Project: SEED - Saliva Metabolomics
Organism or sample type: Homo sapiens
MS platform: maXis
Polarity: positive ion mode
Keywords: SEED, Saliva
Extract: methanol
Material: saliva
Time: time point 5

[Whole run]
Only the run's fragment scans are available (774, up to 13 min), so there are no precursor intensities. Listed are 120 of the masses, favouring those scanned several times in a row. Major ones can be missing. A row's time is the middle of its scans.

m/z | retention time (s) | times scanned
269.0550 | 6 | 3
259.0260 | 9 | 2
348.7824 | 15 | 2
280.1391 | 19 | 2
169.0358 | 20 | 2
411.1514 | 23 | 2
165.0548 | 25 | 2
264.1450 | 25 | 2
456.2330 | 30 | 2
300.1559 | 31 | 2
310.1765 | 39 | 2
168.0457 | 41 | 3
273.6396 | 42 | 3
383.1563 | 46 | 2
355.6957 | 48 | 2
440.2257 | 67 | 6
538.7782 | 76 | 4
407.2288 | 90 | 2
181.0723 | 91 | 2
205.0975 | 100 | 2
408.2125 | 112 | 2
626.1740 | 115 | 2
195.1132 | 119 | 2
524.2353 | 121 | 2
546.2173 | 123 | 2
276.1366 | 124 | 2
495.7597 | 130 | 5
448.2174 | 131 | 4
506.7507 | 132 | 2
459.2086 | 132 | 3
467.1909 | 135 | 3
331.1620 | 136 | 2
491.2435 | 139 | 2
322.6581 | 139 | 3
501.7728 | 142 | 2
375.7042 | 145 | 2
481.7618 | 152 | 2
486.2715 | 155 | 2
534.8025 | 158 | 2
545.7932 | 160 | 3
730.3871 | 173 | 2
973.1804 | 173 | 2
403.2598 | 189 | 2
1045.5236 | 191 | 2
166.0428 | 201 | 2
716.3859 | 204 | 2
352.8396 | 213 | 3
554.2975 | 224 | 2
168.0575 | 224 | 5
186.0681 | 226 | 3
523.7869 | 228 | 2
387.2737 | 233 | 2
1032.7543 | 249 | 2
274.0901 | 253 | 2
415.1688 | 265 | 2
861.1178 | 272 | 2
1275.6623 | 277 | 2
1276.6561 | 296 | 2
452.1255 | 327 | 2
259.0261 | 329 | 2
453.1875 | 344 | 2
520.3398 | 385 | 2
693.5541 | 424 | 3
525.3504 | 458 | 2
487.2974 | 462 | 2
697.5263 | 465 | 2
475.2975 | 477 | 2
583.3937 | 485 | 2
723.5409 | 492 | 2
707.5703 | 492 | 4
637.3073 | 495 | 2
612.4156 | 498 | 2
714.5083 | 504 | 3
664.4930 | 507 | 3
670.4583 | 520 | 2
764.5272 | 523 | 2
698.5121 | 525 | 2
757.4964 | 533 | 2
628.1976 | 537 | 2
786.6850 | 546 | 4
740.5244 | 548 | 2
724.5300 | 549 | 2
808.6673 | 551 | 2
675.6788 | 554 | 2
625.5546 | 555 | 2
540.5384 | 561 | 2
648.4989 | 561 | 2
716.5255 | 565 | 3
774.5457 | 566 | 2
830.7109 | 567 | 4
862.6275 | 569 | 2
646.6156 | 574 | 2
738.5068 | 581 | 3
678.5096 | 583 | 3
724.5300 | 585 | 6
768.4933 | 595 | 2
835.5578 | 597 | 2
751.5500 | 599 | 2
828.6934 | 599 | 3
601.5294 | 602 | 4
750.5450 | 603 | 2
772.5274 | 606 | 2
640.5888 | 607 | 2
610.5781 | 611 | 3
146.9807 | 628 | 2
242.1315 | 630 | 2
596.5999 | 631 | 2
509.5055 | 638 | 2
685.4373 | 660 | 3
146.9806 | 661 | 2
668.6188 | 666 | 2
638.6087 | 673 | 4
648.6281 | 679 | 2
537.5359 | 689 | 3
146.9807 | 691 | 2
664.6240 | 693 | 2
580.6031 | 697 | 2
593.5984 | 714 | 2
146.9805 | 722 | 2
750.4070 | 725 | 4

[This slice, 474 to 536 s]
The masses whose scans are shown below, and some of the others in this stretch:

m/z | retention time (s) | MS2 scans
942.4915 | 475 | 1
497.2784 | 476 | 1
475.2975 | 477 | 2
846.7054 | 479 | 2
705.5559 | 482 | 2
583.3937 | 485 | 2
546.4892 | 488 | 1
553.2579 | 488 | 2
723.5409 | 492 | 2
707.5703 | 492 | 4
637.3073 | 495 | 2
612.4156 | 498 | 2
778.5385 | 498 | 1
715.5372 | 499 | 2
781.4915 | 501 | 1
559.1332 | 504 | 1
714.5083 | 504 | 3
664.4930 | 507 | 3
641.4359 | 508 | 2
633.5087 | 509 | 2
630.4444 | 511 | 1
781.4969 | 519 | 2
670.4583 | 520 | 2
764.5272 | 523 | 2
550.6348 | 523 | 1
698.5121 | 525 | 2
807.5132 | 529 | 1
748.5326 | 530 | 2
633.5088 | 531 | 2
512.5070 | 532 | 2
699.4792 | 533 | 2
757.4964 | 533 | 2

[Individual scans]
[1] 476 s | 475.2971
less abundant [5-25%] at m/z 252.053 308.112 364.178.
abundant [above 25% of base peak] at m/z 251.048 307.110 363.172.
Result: Ion C28H44O4P+, likely [M+H]+ of C28H43O4P; structure open.
Fragment ions: 363.172: C20H28O4P+; 307.110: C16H20O4P+; 251.048: C12H12O4P+

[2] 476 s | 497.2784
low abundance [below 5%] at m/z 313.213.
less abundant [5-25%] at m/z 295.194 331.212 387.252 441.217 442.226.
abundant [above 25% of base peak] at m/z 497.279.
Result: Elutes with scan 1, and the two masses fit one molecule, C28H43O4P, as [M+H]+ there and [M+Na]+ here. That would make the ion C28H43NaO4P+.
Fragment ions: 497.279: C28H43NaO4P+ precursor; 442.226: C24H36NaO4P+•; 441.217: C24H35NaO4P+

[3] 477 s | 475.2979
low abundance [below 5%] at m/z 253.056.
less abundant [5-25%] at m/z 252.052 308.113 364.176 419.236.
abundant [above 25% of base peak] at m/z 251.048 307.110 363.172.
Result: Ion C28H44O4P+, likely [M+H]+ of C28H43O4P; structure open.
Fragment ions: 419.236: C24H36O4P+; 363.172: C20H28O4P+; 307.110: C16H20O4P+; 251.048: C12H12O4P+

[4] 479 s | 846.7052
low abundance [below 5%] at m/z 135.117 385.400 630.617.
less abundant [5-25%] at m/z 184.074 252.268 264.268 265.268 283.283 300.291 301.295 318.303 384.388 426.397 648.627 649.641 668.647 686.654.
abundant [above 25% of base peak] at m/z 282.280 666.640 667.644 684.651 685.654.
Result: Ion C48H96NO10+, likely [M+H]+ of C48H95NO10; structure open.
Fragment ions: 684.651: C42H86NO5+; 666.640: C42H84NO4+; 648.627: C42H82NO3+; 426.397: C26H52NO3+; 318.303: C18H40NO3+; 300.291: C18H38NO2+; 282.280: C18H36NO+; 264.268: C18H34N+; 252.268: C17H34N+; 135.117: C10H15+

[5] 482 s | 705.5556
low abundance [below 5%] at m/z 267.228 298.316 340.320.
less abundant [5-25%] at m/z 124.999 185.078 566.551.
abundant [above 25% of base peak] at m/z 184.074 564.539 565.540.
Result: Composition C38H78N2O7P+; not identified further.
Fragment ions: 566.551: C36H72NO3+; 564.539: C36H70NO3+; 184.074: C5H15NO4P+; 124.999: C4HN2O3+

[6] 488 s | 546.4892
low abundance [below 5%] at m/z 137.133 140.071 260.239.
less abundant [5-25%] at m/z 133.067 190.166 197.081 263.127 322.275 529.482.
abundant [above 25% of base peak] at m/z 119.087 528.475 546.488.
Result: Best ion formula, uncertain: C35H64NO3+.
Possible structures for C35H63NO3 [M+H]+ (probability): CCCCCCCCCCCCCCCC(=O)NC(CO)(CO)CCc1ccc(CCCCCCCC)cc1 (22%); not listed (78%)
Fragment ions: 546.488: C35H64NO3+ precursor; 528.475: C35H62NO2+; 322.275: C20H36NO2+; 260.239: C18H30N+; 140.071: C7H10NO2+; 137.133: C10H17+; 119.087: C9H11+

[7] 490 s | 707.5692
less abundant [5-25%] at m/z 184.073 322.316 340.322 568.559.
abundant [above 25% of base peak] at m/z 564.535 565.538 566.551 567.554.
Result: Composition C38H80N2O7P+; not identified further. Likely class: Organic phosphoric acids and derivatives.
Fragment ions: 566.551: C36H72NO3+; 564.535: C36H70NO3+; 340.322: C21H42NO2+; 184.073: C5H15NO4P+

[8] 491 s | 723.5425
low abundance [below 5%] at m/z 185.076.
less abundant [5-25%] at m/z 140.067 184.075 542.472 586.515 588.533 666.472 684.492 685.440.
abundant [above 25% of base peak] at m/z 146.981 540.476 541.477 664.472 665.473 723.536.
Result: Ion C39H77N2NaO6P+, likely [M+Na]+ of C39H77N2O6P; structure open. This scan alone may not settle the call.
Fragment ions: 723.536: C39H77N2NaO6P+ precursor; 664.472: C36H68NNaO6P+

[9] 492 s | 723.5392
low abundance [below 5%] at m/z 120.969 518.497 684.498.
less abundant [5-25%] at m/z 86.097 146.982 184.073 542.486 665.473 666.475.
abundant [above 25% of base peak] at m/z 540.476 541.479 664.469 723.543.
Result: Ion C39H77N2NaO6P+, likely [M+Na]+ of C39H77N2O6P; structure open.
Fragment ions: 723.543: C39H77N2NaO6P+ precursor; 664.469: C36H68NNaO6P+; 146.982: C2H5NaO4P+; 120.969: C2H2O4P+; 86.097: C5H12N+

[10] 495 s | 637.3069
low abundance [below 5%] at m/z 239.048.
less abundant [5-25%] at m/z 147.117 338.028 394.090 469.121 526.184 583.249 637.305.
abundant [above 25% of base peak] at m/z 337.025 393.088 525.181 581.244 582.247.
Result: Best ion formula, uncertain: C33H51O8P2+.
Possible structures for C33H50O8P2 [M+H]+ (probability): CC(C)(C)c1ccc(OP2(=O)OCC3(CO2)COP(=O)(Oc2ccc(C(C)(C)C)cc2C(C)(C)C)OC3)c(C(C)(C)C)c1 (47%); not listed (53%)
Fragment ions: 637.305: C33H51O8P2+ precursor; 581.244: C29H43O8P2+; 525.181: C25H35O8P2+; 469.121: C21H27O8P2+; 393.088: C15H23O8P2+; 147.117: C11H15+

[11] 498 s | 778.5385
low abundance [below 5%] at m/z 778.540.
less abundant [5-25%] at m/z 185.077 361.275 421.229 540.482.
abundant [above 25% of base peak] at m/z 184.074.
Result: phosphatidylcholine; PC 36:6; C44H76NO8P; [M+H]+. Sum composition; the individual chains are not resolved.
Fragment ions: 778.540: C44H77NO8P+ precursor; 361.275: C23H37O3+; 184.074: C5H15NO4P+

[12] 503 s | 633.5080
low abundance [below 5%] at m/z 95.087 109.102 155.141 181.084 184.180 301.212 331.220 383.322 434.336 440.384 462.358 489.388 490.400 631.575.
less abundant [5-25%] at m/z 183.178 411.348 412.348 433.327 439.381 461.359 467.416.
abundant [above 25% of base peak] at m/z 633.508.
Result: Small ions: 109.102 C8H13+.

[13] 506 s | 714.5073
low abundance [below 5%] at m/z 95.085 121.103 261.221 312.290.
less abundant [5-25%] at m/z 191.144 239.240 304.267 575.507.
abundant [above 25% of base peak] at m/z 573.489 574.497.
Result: PE 34:3, C39H72NO8P, [M+H]+; phosphatidylethanolamine by its class-specific fragments.
Fragment ions: 575.507: C37H67O4+; 574.497: C33H69NO4P+; 573.489: C37H65O4+; 312.290: C19H38NO2+; 261.221: C18H29O+; 191.144: C13H19O+; 121.103: C9H13+; 95.085: C7H11+

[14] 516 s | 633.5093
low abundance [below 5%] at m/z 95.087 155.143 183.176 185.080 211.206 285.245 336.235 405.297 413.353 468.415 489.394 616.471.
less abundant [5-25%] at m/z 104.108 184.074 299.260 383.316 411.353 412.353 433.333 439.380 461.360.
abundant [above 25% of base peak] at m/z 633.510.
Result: Small ions: 104.108 C5H14NO+, 95.087 C7H11+.

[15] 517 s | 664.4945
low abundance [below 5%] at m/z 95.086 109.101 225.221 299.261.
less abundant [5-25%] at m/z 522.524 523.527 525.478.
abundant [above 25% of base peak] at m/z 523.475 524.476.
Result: Fragments are those of a phosphatidylethanolamine. Mass fits PE 30:0, C35H70NO8P, as [M+H]+. Only the total of carbons and double bonds is known.
Fragment ions: 523.475: C33H63O4+; 522.524: C34H68NO2+; 225.221: C15H29O+; 109.101: C8H13+; 95.086: C7H11+

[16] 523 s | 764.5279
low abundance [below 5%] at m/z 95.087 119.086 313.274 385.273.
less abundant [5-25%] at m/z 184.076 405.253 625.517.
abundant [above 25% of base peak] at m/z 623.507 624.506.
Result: Composition C43H75NO8P+; not identified further. This scan alone may not settle the call.
Fragment ions: 625.517: C41H69O4+; 623.507: C41H67O4+; 313.274: C19H37O3+; 184.076: C12H10NO+; 119.086: C9H11+

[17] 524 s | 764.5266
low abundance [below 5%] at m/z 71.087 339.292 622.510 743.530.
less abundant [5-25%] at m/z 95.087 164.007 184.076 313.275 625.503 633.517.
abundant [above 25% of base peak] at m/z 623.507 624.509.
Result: Composition C43H75NO8P+; not identified further. Likely class: Glycerophospholipids.
Fragment ions: 623.507: C41H67O4+; 339.292: C21H39O3+; 313.275: C19H37O3+; 184.076: C12H10NO+; 71.087: C5H11+

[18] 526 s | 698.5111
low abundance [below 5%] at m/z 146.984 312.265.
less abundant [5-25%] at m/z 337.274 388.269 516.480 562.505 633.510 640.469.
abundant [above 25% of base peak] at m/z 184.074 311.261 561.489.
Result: Formula candidates: C37H74NNaO7P+ 0.10.

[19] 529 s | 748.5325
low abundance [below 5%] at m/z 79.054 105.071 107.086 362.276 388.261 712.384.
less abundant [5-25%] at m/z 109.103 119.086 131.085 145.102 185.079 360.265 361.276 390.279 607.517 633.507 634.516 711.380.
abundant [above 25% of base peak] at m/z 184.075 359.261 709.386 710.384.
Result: Composition C43H75NO7P+; not identified further.
Fragment ions: 388.261: C20H39NO4P+; 361.276: C23H37O3+; 359.261: C23H35O3+; 184.075: C5H15NO4P+; 145.102: C11H13+; 131.085: C10H11+; 119.086: C9H11+; 107.086: C8H11+; 105.071: C8H9+; 79.054: C6H7+

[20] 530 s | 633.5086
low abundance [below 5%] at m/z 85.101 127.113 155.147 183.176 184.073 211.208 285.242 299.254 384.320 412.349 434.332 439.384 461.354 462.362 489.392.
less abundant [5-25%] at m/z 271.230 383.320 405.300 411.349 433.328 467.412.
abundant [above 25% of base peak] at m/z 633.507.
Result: Ion C37H70NaO6+, likely [M+Na]+ of C37H70O6; structure open. This scan alone may not settle the call.
Fragment ions: 633.507: C37H70NaO6+ precursor; 489.392: C29H54NaO4+; 433.328: C25H46NaO4+; 411.349: C25H47O4+; 405.300: C23H42NaO4+; 285.242: C17H33O3+; 127.113: C8H15O+; 85.101: C6H13+

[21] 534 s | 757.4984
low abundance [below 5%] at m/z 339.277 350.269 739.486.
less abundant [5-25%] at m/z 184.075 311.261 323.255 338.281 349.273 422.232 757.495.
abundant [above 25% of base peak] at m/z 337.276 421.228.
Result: Formula candidates: C38H69N4O11+ 0.11.

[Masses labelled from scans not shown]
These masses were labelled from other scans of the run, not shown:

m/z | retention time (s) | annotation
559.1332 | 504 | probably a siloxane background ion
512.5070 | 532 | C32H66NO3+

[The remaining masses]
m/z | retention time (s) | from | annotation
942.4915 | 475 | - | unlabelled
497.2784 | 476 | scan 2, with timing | probably [M+Na]+ of the molecule that gives 475.2975 (C28H43O4P)
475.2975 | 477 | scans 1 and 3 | probably C28H43O4P [M+H]+
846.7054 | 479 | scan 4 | probably C48H95NO10 [M+H]+
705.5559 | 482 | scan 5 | C38H78N2O7P+
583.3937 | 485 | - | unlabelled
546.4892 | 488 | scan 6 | tentatively C35H64NO3+
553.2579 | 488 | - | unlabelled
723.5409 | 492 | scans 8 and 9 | probably C39H77N2O6P [M+Na]+
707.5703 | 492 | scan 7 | C38H80N2O7P+
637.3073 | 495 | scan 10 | tentatively C33H51O8P2+
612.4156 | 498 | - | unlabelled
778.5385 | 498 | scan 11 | PC 36:6, C44H76NO8P [M+H]+
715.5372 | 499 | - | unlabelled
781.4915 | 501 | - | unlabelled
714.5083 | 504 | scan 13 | PE 34:3, C39H72NO8P [M+H]+
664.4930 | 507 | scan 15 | PE 30:0, C35H70NO8P [M+H]+
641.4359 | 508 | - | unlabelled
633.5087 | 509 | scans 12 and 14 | unlabelled
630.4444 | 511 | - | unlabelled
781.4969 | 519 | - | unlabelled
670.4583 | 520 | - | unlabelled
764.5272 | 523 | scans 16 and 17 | probably C43H75NO8P+
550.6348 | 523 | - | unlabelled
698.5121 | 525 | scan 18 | unlabelled
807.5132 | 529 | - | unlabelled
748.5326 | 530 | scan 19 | C43H75NO7P+
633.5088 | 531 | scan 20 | probably C37H70O6 [M+Na]+
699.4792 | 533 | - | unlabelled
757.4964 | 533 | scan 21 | unlabelled

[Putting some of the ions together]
- At 477 s, 2 masses probably come from one molecule, C28H43O4P: 475.2975 [M+H]+ and 497.2784 [M+Na]+.